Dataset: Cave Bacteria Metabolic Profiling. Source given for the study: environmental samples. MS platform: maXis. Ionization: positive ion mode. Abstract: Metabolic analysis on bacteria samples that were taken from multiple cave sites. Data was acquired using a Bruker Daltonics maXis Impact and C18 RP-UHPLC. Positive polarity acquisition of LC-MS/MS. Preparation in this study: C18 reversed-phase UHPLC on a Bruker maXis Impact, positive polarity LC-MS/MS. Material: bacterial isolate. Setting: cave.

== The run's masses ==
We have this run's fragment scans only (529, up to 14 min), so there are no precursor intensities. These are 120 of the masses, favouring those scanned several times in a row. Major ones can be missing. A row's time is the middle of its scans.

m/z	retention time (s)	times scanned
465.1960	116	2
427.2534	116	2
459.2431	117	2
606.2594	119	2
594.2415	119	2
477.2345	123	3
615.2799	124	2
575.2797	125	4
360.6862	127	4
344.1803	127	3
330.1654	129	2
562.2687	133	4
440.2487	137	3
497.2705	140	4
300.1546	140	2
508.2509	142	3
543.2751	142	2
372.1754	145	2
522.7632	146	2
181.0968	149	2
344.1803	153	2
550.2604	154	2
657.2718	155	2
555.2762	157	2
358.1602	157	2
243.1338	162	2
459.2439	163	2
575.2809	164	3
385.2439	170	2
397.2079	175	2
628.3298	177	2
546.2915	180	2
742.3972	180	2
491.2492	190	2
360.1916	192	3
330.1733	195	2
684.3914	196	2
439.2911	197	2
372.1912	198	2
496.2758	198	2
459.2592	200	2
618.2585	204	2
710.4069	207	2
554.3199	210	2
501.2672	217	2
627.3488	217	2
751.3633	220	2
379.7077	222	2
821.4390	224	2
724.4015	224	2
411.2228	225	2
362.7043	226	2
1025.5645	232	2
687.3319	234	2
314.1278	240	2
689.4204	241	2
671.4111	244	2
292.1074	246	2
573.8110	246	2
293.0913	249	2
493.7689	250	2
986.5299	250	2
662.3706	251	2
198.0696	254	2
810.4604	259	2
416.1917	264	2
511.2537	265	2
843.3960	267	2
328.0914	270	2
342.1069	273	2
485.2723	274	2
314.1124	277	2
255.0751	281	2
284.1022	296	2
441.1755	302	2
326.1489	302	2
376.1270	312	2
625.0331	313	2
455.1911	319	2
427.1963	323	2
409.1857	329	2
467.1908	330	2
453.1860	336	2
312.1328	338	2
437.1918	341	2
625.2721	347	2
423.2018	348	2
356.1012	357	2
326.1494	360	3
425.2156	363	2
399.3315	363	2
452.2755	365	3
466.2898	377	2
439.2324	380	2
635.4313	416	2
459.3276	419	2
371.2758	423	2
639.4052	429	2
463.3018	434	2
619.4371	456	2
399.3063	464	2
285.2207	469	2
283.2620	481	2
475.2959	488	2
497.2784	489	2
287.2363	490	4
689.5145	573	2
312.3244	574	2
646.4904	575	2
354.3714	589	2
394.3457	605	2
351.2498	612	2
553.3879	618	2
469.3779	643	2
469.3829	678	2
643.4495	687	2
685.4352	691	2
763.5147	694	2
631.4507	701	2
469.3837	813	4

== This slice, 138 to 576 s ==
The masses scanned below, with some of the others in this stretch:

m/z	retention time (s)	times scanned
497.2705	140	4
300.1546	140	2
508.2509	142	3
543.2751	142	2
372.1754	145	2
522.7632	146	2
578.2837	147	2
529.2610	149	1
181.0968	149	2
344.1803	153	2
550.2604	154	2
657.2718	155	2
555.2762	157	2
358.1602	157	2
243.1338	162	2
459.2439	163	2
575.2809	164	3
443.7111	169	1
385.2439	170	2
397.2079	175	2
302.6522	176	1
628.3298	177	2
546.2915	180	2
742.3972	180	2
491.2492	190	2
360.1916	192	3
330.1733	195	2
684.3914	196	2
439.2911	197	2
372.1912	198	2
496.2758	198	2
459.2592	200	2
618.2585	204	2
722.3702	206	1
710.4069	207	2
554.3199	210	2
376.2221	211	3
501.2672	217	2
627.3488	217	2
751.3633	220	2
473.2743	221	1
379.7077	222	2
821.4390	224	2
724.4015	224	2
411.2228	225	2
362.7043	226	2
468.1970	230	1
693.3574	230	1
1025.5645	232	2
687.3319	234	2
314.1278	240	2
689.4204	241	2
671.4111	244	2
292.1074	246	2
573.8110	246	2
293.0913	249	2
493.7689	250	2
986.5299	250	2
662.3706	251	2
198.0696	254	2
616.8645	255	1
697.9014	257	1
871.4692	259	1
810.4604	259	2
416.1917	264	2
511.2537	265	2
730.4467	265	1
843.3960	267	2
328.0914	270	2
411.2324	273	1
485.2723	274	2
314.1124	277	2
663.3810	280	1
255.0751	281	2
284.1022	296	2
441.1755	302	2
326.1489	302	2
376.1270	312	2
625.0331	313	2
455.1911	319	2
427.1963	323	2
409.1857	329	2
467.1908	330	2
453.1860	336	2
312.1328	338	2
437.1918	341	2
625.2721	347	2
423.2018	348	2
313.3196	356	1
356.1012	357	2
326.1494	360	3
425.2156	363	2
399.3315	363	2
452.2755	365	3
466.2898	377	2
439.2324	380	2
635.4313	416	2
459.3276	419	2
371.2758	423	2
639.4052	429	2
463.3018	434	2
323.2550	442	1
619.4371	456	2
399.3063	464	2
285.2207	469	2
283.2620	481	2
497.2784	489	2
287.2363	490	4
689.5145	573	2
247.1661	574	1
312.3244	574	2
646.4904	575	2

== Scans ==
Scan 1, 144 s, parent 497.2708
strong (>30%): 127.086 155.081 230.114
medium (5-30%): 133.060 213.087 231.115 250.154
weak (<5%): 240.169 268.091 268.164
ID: Tentatively CCC(C)C(NC(=O)C1CCCN1C(=O)CN)C(=O)N1CCCC1C(=O)NC(CC(N)=O)C(=O)O or a related isomer (C22H36N6O7, [M+H]+). Class: Polypeptides.
Assigned peaks:
250.154 C13H20N3O2+
230.114 C9H16N3O4+
155.081 C7H11N2O2+
133.060 C4H9N2O3+
127.086 C6H11N2O+

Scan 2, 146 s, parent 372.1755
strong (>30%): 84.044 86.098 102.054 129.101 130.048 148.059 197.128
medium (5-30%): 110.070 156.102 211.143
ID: Ion formula probably C16H26N3O7+. A better scan would help confirm this.
Assigned peaks:
211.143 C11H19N2O2+
197.128 C10H17N2O2+
156.102 C8H14NO2+
148.059 C5H10NO4+
130.048 C5H8NO3+
129.101 C6H13N2O+
110.070 C5H8N3+
102.054 C4H8NO2+
86.098 C5H12N+
84.044 C4H6NO+
Possible structures (probability):
Glu-Leu-Glu, CC(C)CC(NC(=O)C(N)CCC(=O)O)C(=O)NC(CCC(=O)O)C(=O)O as [M+H-H2O]+: 0.09
CC(C)CC(NC(=O)C1CCC(=O)N1)C(=O)NC(CCC(=O)O)C(=O)O as [M+H]+ (in silico): 0.03
other: 0.88

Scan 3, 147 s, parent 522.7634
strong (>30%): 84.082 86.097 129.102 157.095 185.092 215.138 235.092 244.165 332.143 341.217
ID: Fragments with one fitting formula: 86.097 C5H12N+, 84.082 C5H10N+. Formula: undetermined. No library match.

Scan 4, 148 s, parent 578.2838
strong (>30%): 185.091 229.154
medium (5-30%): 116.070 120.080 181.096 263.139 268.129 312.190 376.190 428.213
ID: Likely formula C24H43N5O9S ([M+H]+, ion C24H44N5O9S+).
Assigned peaks:
263.139 C14H19N2O3+
229.154 C11H21N2O3+
185.091 C8H13N2O3+
181.096 C9H13N2O2+
120.080 C8H10N+

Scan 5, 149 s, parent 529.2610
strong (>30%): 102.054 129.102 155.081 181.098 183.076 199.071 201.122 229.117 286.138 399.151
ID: Ion formula probably C25H38N4NaO7+. Another ion of the same compound would help confirm this.
Assigned peaks:
399.151 C19H24N2NaO6+
155.081 C7H11N2O2+
129.102 C6H13N2O+
102.054 C4H8NO2+

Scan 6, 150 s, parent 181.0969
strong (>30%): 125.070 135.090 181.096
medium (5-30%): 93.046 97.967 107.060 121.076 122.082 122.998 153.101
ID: Ion formula probably C9H13N2O2+.
Assigned peaks:
181.096 C9H13N2O2+ precursor
153.101 C8H13N2O+ (CO lost)
135.090 C8H11N2+ (CH2O2 lost)
125.070 C6H9N2O+ (C3H4O lost)
121.076 C7H9N2+ (C2H4O2 lost)
107.060 C6H7N2+ (C3H6O2 lost)
93.046 C5H5N2+ (C4H8O2 lost)

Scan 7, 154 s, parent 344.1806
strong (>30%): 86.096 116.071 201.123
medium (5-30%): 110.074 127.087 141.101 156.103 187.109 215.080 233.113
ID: Tentatively Asp-Ile-Pro, CCC(C)C(NC(=O)C(N)CC(=O)O)C(=O)N1CCCC1C(=O)O or a related isomer (C15H25N3O6, [M+H]+). Class: Carboxylic acids and derivatives. A better scan would help confirm this.
Assigned peaks:
233.113 C9H17N2O5+
215.080 C12H11N2O2+
201.123 C9H17N2O3+
187.109 C8H15N2O3+
156.103 C8H14NO2+
141.101 C7H13N2O+
127.087 C6H11N2O+
116.071 C5H10NO2+
86.096 C5H12N+
Possible structures for C15H25N3O6 [M+H]+ (probability):
Asp-Ile-Pro, CCC(C)C(NC(=O)C(N)CC(=O)O)C(=O)N1CCCC1C(=O)O: 0.34
Asp-Leu-Pro, CC(C)CC(NC(=O)C(N)CC(=O)O)C(=O)N1CCCC1C(=O)O: 0.03
other: 0.63

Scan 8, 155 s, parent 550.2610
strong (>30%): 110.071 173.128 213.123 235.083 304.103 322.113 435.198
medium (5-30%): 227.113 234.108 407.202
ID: Likely formula C24H35N7O8 ([M+H]+, ion C24H36N7O8+).
Assigned peaks:
213.123 C10H17N2O3+
173.128 C8H17N2O2+
110.071 C5H8N3+

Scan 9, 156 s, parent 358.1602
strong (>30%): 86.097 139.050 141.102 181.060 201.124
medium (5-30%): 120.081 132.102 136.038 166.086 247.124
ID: Ion formula probably C15H24N3O7+.
Assigned peaks:
201.124 C9H17N2O3+
181.060 C8H9N2O3+
166.086 C9H12NO2+
141.102 C7H13N2O+
139.050 C6H7N2O2+
136.038 C7H6NO2+
132.102 C6H14NO2+
120.081 C8H10N+
86.097 C5H12N+

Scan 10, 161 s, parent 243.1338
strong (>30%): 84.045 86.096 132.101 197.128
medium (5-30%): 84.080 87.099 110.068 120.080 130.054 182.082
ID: Likely formula C11H18N2O4 ([M+H]+, ion C11H19N2O4+). Class: Carboxylic acids and derivatives.
Assigned peaks:
197.128 C10H17N2O2+ (CH2O2 lost)
182.082 C9H12NO3+ (C2H7NO lost)
132.101 C6H14NO2+
120.080 C8H10N+
86.096 C5H12N+
84.080 C5H10N+
84.045 C4H6NO+
Possible structures for C11H18N2O4 [M+H]+ (probability):
Pyroglutamylleucine, CC(C)CC(NC(=O)C1CCC(=O)N1)C(=O)O: 0.19
PyroglutamylIsoleucine, CCC(C)C(NC(=O)C1CCC(=O)N1)C(=O)O: 0.05
CC=C(NC=O)C(=O)NC(CC(C)C)C(=O)O (in silico): 0.03
other: 0.73

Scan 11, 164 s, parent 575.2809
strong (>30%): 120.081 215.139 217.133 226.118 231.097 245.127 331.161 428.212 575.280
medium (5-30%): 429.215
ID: Likely NC(=O)CCC(NC(=O)C1CCCN1C(=O)C1CCCN1C(=O)C(N)Cc1ccccc1)C(=O)NC(CO)C(=O)O or a close isomer (C27H38N6O8, [M+H]+). Class: Polypeptides.
Assigned peaks:
575.280 C27H39N6O8+ precursor
226.118 C10H16N3O3+
217.133 C13H17N2O+
215.139 C10H19N2O3+
120.081 C8H10N+

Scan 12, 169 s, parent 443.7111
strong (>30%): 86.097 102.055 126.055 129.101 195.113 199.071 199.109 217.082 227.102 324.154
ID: Fragments with one fitting formula: 102.055 C4H8NO2+, 86.097 C5H12N+. Formula: undetermined. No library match.

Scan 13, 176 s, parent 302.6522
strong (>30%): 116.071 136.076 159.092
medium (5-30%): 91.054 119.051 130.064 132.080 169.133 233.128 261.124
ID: Formula: undetermined. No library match.

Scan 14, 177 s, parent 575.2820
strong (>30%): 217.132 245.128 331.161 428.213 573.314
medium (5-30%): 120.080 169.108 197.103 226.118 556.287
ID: Likely formula C27H38N6O8 ([M+H]+, ion C27H39N6O8+).
Assigned peaks:
245.128 C14H17N2O2+
226.118 C10H16N3O3+
217.132 C13H17N2O+
169.108 C7H13N4O+
120.080 C8H10N+
Possible structures for C27H38N6O8 [M+H]+ (probability):
NC(=O)CCC(NC(=O)C1CCCN1C(=O)C1CCCN1C(=O)C(N)Cc1ccccc1)C(=O)NC(CO)C(=O)O: 0.43
other: 0.57

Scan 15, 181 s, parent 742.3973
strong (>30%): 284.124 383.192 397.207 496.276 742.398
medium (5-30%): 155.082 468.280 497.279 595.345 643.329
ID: Tentatively CCC(C)C(NC(=O)C(CCC(=O)O)NC(=O)CNC(=O)C1CCCN1C(=O)C(N)C(C)C)C(=O)NC(C(=O)NC(CCC(=O)O)C(=O)O)C(C)C or a related isomer (C33H55N7O12, [M+H]+).
Assigned peaks:
742.398 C33H56N7O12+ precursor
643.329 C28H47N6O11+ (C5H9NO lost)
155.082 C7H11N2O2+

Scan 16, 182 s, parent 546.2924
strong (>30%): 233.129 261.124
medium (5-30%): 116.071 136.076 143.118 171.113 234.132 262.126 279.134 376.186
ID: Tentatively CC(N)C(=O)NC(C(=O)N1CCCC1C(=O)NC(Cc1ccc(O)cc1)C(=O)N1CCCC1C(=O)O)C(C)C or a related isomer (C27H39N5O7, [M+H]+). Class: Polypeptides.
Assigned peaks:
279.134 C14H19N2O4+
261.124 C14H17N2O3+
233.129 C13H17N2O2+
171.113 C8H15N2O2+
143.118 C7H15N2O+
136.076 C8H10NO+
116.071 C5H10NO2+

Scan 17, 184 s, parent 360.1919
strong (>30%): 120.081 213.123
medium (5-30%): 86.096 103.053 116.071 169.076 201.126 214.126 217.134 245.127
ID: Likely Phe-Pro-Pro, NC(Cc1ccccc1)C(=O)N1CCCC1C(=O)N1CCCC1C(=O)O or a close isomer (C19H25N3O4, [M+H]+). Class: Polypeptides.
Assigned peaks:
245.127 C14H17N2O2+
217.134 C13H17N2O+
213.123 C10H17N2O3+
169.076 C11H9N2+
120.081 C8H10N+
116.071 C5H10NO2+
103.053 C8H7+
86.096 C5H12N+

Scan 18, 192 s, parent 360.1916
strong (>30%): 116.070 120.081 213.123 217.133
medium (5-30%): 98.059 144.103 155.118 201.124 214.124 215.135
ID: Likely Phe-Pro-Pro, NC(Cc1ccccc1)C(=O)N1CCCC1C(=O)N1CCCC1C(=O)O or a close isomer (C19H25N3O4, [M+H]+). Class: Polypeptides.
Assigned peaks:
217.133 C13H17N2O+
213.123 C10H17N2O3+
201.124 C9H17N2O3+
155.118 C8H15N2O+
144.103 C7H14NO2+
120.081 C8H10N+
116.070 C5H10NO2+
98.059 C5H8NO+

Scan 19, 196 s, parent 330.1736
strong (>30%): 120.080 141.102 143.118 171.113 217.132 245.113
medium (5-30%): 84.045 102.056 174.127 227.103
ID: Fragments with one fitting formula: 102.056 C4H8NO2+, 84.045 C4H6NO+. Formula: undetermined. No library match.

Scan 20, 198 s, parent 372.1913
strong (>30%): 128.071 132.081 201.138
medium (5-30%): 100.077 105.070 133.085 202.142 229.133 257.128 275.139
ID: Ion formula probably C20H26N3O4+.
Assigned peaks:
275.139 C15H19N2O3+ (C5H7NO lost)
257.128 C15H17N2O2+
229.133 C14H17N2O+
201.138 C13H17N2+
132.081 C9H10N+
128.071 C6H10NO2+
105.070 C8H9+
100.077 C5H10NO+

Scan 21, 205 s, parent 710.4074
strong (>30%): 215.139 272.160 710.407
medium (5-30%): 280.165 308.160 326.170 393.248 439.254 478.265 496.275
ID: Tentatively CC(C)CC(NC(=O)C(NC(=O)C1CCCN1C(=O)C(N)CCC(=O)O)C(C)C)C(=O)NCC(=O)N1CCCC1C(=O)NC(C(=O)O)C(C)C or a related isomer (C33H55N7O10, [M+H]+). Class: Polypeptides.
Assigned peaks:
710.407 C33H56N7O10+ precursor
215.139 C10H19N2O3+

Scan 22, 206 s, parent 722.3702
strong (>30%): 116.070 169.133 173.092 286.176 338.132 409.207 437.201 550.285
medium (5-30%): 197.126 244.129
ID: Ion formula probably C31H53N7NaO11+. Another ion of the same compound would help confirm this.
Assigned peaks:
169.133 C9H17N2O+
116.070 C5H10NO2+

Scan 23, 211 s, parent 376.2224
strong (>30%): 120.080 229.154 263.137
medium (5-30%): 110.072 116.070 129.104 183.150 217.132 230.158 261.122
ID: Ion formula probably C20H30N3O4+.
Assigned peaks:
263.137 C14H19N2O3+
261.122 C14H17N2O3+
229.154 C11H21N2O3+
183.150 C10H19N2O+
120.080 C8H10N+
116.070 C5H10NO2+
110.072 C5H8N3+
Possible structures for C20H29N3O4 [M+H]+ (probability):
Phe-Pro-Ile, CCC(C)C(NC(=O)C1CCCN1C(=O)C(N)Cc1ccccc1)C(=O)O: 0.20
CC(C)C(NC(=O)C1CCN(C(=O)C(N)Cc2ccccc2)CC1)C(=O)O: 0.13
Ile-Phe-Pro, CCC(C)C(N)C(=O)NC(Cc1ccccc1)C(=O)N1CCCC1C(=O)O: 0.03
other: 0.64

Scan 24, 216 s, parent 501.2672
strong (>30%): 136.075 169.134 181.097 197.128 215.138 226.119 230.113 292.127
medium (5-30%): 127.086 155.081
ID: Formula: undetermined. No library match.

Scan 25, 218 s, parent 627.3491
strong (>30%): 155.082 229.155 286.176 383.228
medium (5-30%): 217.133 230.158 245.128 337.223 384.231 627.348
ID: Likely Isoleucine, L-prolyl-phenylalanyl-prolylglycyl-prolyl-, CCC(C)C(NC(=O)C1CCCN1C(=O)CNC(=O)C1CCCN1C(=O)C(Cc1ccccc1)NC(=O)C1CCCN1)C(=O)O or a close isomer (C32H46N6O7, [M+H]+). Class: Polypeptides.
Assigned peaks:
627.348 C32H47N6O7+ precursor
245.128 C14H17N2O2+
229.155 C11H21N2O3+
217.133 C13H17N2O+
155.082 C7H11N2O2+

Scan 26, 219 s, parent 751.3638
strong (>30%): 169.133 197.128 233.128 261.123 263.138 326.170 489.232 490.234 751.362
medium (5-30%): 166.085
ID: Likely CC(C)C(NC(=O)C1CCCN1C(=O)C(N)Cc1ccc(O)cc1)C(=O)NC(CCC(=O)O)C(=O)N1CCCC1C(=O)NC(Cc1ccccc1)C(=O)O or a close isomer (C38H50N6O10, [M+H]+). Class: Carboxylic acids and derivatives.
Assigned peaks:
751.362 C38H51N6O10+ precursor
261.123 C14H17N2O3+
233.128 C13H17N2O2+
197.128 C10H17N2O2+
169.133 C9H17N2O+
166.085 C9H12NO2+

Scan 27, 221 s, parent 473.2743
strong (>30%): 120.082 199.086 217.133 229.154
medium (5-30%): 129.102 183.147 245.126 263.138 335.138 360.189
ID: Likely formula C25H36N4O5 ([M+H]+, ion C25H37N4O5+). Class: Polypeptides. A better scan would help confirm this.
Assigned peaks:
360.189 C19H26N3O4+
335.138 C15H19N4O5+
229.154 C11H21N2O3+
217.133 C13H17N2O+
199.086 C12H11N2O+
183.147 C10H19N2O+
129.102 C6H13N2O+
120.082 C8H10N+
Possible structures for C25H36N4O5 [M+H]+ (probability):
CCC(C)C(NC(=O)C1CCCN1C(=O)C(Cc1ccccc1)NC(=O)C1CCCN1)C(=O)O (in silico): 0.17
CC(C)CC(NC(=O)C1CCCN1C(=O)C(Cc1ccccc1)NC(=O)C1CCCN1)C(=O)O (in silico): 0.03
other: 0.80

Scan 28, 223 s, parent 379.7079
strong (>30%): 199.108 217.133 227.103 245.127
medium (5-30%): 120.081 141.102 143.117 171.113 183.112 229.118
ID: Formula: undetermined. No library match.

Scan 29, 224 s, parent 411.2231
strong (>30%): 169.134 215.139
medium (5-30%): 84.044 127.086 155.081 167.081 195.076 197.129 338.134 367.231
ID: Mass differences fit CO2 to 367.231. Formula: undetermined. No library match.

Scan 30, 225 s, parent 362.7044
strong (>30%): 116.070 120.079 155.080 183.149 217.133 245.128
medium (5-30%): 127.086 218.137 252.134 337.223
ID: Fragments with one fitting formula: 116.070 C5H10NO2+. Formula: undetermined. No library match.

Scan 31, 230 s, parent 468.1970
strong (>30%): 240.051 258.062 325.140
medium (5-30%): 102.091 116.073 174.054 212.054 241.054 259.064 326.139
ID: Candidate ion formulas, none certain: C21H30N3O9+ 0.12. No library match.

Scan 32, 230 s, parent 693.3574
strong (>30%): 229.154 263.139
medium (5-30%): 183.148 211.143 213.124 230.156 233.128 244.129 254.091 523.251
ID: Formula: undetermined. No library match.

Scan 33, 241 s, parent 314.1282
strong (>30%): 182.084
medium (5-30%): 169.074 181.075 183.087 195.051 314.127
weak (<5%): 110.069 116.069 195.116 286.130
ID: Tentatively 3-(9H-pyrido[3,4-b]indol-1-ylmethyl)-1,3-dihydroindol-2-one, O=C1Nc2ccccc2C1Cc1nccc2c1[nH]c1ccccc12 (C20H15N3O, [M+H]+). A better scan would help confirm this.
Assigned peaks:
314.127 C20H16N3O+ precursor
181.075 C12H9N2+
169.074 C11H9N2+
Possible structures for C20H15N3O [M+H]+ (probability):
3-(9H-pyrido[3,4-b]indol-1-ylmethyl)-1,3-dihydroindol-2-one, O=C1Nc2ccccc2C1Cc1nccc2c1[nH]c1ccccc12: 0.61
other: 0.39

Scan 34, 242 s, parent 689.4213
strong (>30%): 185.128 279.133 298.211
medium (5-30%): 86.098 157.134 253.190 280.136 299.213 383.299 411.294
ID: Ion formula probably C35H57N6O8+. Another ion of the same compound would help confirm this.
Assigned peaks:
185.128 C9H17N2O2+
157.134 C8H17N2O+
86.098 C5H12N+

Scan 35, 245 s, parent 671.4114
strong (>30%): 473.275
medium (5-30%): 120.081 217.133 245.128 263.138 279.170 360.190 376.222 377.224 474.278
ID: Tentatively CC(C)CC(NC(=O)C(Cc1ccccc1)NC(=O)C1CCCN1C(=O)C1CCCN1C(=O)C(NC(=O)C(N)C(C)C)C(C)C)C(=O)O or a related isomer (C35H54N6O7, [M+H]+). Class: Polypeptides.
Assigned peaks:
263.138 C14H19N2O3+
245.128 C14H17N2O2+
217.133 C13H17N2O+
120.081 C8H10N+

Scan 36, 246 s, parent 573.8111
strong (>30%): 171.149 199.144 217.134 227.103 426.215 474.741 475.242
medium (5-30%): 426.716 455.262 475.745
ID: Formula: undetermined. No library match.

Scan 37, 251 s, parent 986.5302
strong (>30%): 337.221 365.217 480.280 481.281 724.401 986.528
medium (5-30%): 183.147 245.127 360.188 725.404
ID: Tentatively CCC(C)C(NC(=O)C1CCCN1C(=O)CNC(=O)C1CCCN1C(=O)C(Cc1ccccc1)NC(=O)C1CCCN1C(=O)C(Cc1ccc(O)cc1)NC(=O)C(N)C(C)C)C(=O)N1CCCC1C(=O)O or a related isomer (C51H71N9O11, [M+H]+). Class: Carboxylic acids and derivatives.

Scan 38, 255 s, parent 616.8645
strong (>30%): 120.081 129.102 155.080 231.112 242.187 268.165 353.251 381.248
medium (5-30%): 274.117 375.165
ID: Formula: undetermined. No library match.

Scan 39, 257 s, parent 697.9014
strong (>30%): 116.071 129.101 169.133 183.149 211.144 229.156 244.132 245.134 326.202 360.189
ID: Fragments with one fitting formula: 116.071 C5H10NO2+. Formula: undetermined. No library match.

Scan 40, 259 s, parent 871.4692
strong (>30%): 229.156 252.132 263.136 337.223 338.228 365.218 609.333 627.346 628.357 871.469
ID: Ion formula probably C46H63N8O9+. Another ion of the same compound would help confirm this.
Assigned peaks:
871.469 C46H63N8O9+ precursor
229.156 C11H21N2O3+

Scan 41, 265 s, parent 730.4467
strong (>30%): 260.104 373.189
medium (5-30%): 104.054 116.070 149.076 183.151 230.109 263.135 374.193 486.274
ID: Fragments with one fitting formula: 116.070 C5H10NO2+. Formula: undetermined. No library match.

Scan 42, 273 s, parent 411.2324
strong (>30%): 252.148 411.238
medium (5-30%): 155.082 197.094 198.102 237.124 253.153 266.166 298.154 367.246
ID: Candidate ion formulas, none certain: C21H35N2O4S+ 0.26. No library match.

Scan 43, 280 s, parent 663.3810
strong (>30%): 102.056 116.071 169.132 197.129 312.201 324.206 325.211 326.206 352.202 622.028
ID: Fragments with one fitting formula: 116.071 C5H10NO2+, 102.056 C4H8NO2+. Formula: undetermined. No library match.

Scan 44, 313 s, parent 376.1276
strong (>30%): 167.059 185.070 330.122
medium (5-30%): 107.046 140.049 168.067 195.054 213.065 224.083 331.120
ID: Likely formula C21H17N3O4 ([M+H]+, ion C21H18N3O4+).
Assigned peaks:
330.122 C20H16N3O2+ (CH2O2 lost)
224.083 C13H10N3O+
213.065 C12H9N2O2+
195.054 C12H7N2O+
185.070 C11H9N2O+
168.067 C8H10NO3+
167.059 C11H7N2+
140.049 C10H6N+
107.046 C2H7N2O3+
Possible structures for C21H17N3O4 [M+H]+ (probability):
O=C(NC(Cc1ccc(O)cc1)C(=O)O)c1cc2c(cn1)[nH]c1ccccc12: 0.17
O=C(NC(Cc1ccc(O)cc1)C(=O)O)c1nccc2c1[nH]c1ccccc12 (in silico): 0.16
other: 0.67

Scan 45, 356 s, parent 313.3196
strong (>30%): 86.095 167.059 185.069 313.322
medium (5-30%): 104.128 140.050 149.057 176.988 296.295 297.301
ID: The ion is C19H41N2O+. A better scan would help confirm this. Some main peaks are unassigned, so the spectrum may be mixed.

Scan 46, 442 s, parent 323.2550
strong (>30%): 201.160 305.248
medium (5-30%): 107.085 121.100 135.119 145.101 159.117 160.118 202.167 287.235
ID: Ion formula probably C20H35O3+. Another ion of the same compound would help confirm this. Some main peaks are unassigned, so the spectrum may be mixed.

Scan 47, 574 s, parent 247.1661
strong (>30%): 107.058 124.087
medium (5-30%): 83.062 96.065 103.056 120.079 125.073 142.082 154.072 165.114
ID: Possibly a dimer of the ion at 124.087. Fragments with one fitting formula: 83.062 C4H7N2+. Candidate ion formulas, none certain: C11H23N2O4+ 0.12. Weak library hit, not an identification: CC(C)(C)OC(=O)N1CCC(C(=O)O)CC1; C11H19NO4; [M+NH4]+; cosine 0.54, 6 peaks.

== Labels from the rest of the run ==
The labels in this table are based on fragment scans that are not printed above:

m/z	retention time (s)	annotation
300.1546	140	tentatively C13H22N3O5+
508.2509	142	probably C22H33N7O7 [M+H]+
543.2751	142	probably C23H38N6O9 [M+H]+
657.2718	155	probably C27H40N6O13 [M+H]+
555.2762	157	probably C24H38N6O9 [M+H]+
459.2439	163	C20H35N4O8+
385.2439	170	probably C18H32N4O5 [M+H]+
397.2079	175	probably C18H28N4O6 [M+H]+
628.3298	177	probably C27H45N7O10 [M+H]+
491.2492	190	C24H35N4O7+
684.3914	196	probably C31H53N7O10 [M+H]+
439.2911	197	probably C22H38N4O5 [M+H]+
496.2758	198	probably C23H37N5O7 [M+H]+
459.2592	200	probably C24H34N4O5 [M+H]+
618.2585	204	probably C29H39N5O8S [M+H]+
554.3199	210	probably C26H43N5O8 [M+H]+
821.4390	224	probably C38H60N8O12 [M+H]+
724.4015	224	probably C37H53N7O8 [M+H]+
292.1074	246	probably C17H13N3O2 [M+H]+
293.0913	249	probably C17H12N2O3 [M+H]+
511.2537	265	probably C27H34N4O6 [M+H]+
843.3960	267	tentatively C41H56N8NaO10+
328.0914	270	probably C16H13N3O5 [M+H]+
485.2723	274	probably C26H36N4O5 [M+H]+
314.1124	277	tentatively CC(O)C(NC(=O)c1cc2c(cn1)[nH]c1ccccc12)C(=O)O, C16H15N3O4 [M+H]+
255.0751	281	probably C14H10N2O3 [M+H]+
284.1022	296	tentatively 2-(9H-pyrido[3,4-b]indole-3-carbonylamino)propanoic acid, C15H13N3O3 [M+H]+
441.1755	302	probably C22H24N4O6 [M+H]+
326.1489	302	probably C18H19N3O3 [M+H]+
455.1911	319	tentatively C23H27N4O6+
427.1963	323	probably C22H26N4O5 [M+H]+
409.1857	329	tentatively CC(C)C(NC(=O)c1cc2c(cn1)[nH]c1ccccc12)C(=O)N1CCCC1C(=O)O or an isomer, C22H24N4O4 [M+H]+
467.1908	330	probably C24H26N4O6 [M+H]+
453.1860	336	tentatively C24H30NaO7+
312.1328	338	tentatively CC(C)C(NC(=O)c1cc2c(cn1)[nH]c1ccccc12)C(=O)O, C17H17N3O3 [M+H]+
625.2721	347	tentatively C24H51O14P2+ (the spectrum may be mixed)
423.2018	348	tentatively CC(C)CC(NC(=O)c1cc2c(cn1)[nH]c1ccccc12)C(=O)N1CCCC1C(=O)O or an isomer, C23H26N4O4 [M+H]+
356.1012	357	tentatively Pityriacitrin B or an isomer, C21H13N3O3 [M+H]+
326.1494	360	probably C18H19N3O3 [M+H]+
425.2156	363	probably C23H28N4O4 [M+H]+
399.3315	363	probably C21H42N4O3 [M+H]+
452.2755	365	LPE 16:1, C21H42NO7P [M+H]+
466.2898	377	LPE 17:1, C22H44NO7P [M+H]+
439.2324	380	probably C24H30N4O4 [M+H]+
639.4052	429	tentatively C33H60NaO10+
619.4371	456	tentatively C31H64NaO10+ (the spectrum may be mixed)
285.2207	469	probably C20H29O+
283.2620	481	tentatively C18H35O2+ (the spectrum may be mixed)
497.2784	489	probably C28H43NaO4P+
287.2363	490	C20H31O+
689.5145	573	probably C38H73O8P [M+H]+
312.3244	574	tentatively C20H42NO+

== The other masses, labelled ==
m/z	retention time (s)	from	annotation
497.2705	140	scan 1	tentatively CCC(C)C(NC(=O)C1CCCN1C(=O)CN)C(=O)N1CCCC1C(=O)NC(CC(N)=O)C(=O)O or an isomer, C22H36N6O7 [M+H]+
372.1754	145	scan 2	tentatively C16H26N3O7+
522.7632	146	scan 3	no label
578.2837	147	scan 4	probably C24H43N5O9S [M+H]+
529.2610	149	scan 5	tentatively C25H38N4NaO7+
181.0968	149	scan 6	tentatively C9H13N2O2+
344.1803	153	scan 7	tentatively Asp-Ile-Pro or an isomer, C15H25N3O6 [M+H]+
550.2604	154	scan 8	probably C24H35N7O8 [M+H]+
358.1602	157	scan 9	tentatively C15H24N3O7+
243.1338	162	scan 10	probably C11H18N2O4 [M+H]+
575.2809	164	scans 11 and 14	likely NC(=O)CCC(NC(=O)C1CCCN1C(=O)C1CCCN1C(=O)C(N)Cc1ccccc1)C(=O)NC(CO)C(=O)O or an isomer, C27H38N6O8 [M+H]+
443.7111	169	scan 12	no label
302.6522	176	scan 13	no label
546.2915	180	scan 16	tentatively CC(N)C(=O)NC(C(=O)N1CCCC1C(=O)NC(Cc1ccc(O)cc1)C(=O)N1CCCC1C(=O)O)C(C)C or an isomer, C27H39N5O7 [M+H]+
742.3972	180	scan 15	tentatively CCC(C)C(NC(=O)C(CCC(=O)O)NC(=O)CNC(=O)C1CCCN1C(=O)C(N)C(C)C)C(=O)NC(C(=O)NC(CCC(=O)O)C(=O)O)C(C)C or an isomer, C33H55N7O12 [M+H]+
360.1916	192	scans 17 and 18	likely Phe-Pro-Pro or an isomer, C19H25N3O4 [M+H]+
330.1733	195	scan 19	no label
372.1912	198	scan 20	tentatively C20H26N3O4+
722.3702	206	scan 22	tentatively C31H53N7NaO11+
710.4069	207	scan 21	tentatively CC(C)CC(NC(=O)C(NC(=O)C1CCCN1C(=O)C(N)CCC(=O)O)C(C)C)C(=O)NCC(=O)N1CCCC1C(=O)NC(C(=O)O)C(C)C or an isomer, C33H55N7O10 [M+H]+
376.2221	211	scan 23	tentatively C20H30N3O4+
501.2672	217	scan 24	no label
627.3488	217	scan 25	likely Isoleucine, L-prolyl-phenylalanyl-prolylglycyl-prolyl- or an isomer, C32H46N6O7 [M+H]+
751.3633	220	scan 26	likely CC(C)C(NC(=O)C1CCCN1C(=O)C(N)Cc1ccc(O)cc1)C(=O)NC(CCC(=O)O)C(=O)N1CCCC1C(=O)NC(Cc1ccccc1)C(=O)O or an isomer, C38H50N6O10 [M+H]+
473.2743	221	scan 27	probably C25H36N4O5 [M+H]+
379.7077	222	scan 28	no label
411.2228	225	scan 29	no label
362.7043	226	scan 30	no label
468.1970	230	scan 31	no label
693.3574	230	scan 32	no label
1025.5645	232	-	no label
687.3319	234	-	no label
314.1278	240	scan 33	tentatively 3-(9H-pyrido[3,4-b]indol-1-ylmethyl)-1,3-dihydroindol-2-one, C20H15N3O [M+H]+
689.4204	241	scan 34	tentatively C35H57N6O8+
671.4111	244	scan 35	tentatively CC(C)CC(NC(=O)C(Cc1ccccc1)NC(=O)C1CCCN1C(=O)C1CCCN1C(=O)C(NC(=O)C(N)C(C)C)C(C)C)C(=O)O or an isomer, C35H54N6O7 [M+H]+
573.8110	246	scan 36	no label
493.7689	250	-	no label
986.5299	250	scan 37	tentatively CCC(C)C(NC(=O)C1CCCN1C(=O)CNC(=O)C1CCCN1C(=O)C(Cc1ccccc1)NC(=O)C1CCCN1C(=O)C(Cc1ccc(O)cc1)NC(=O)C(N)C(C)C)C(=O)N1CCCC1C(=O)O or an isomer, C51H71N9O11 [M+H]+
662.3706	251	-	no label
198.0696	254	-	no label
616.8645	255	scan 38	no label
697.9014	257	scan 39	no label
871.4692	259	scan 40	tentatively C46H63N8O9+
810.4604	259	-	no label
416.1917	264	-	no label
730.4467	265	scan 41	no label
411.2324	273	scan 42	no label
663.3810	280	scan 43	no label
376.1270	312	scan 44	probably C21H17N3O4 [M+H]+
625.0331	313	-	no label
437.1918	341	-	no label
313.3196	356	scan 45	probably C19H41N2O+ (the spectrum may be mixed)
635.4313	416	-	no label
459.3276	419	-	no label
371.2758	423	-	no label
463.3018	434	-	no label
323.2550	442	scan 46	tentatively C20H35O3+ (the spectrum may be mixed)
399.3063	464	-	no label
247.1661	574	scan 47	no label
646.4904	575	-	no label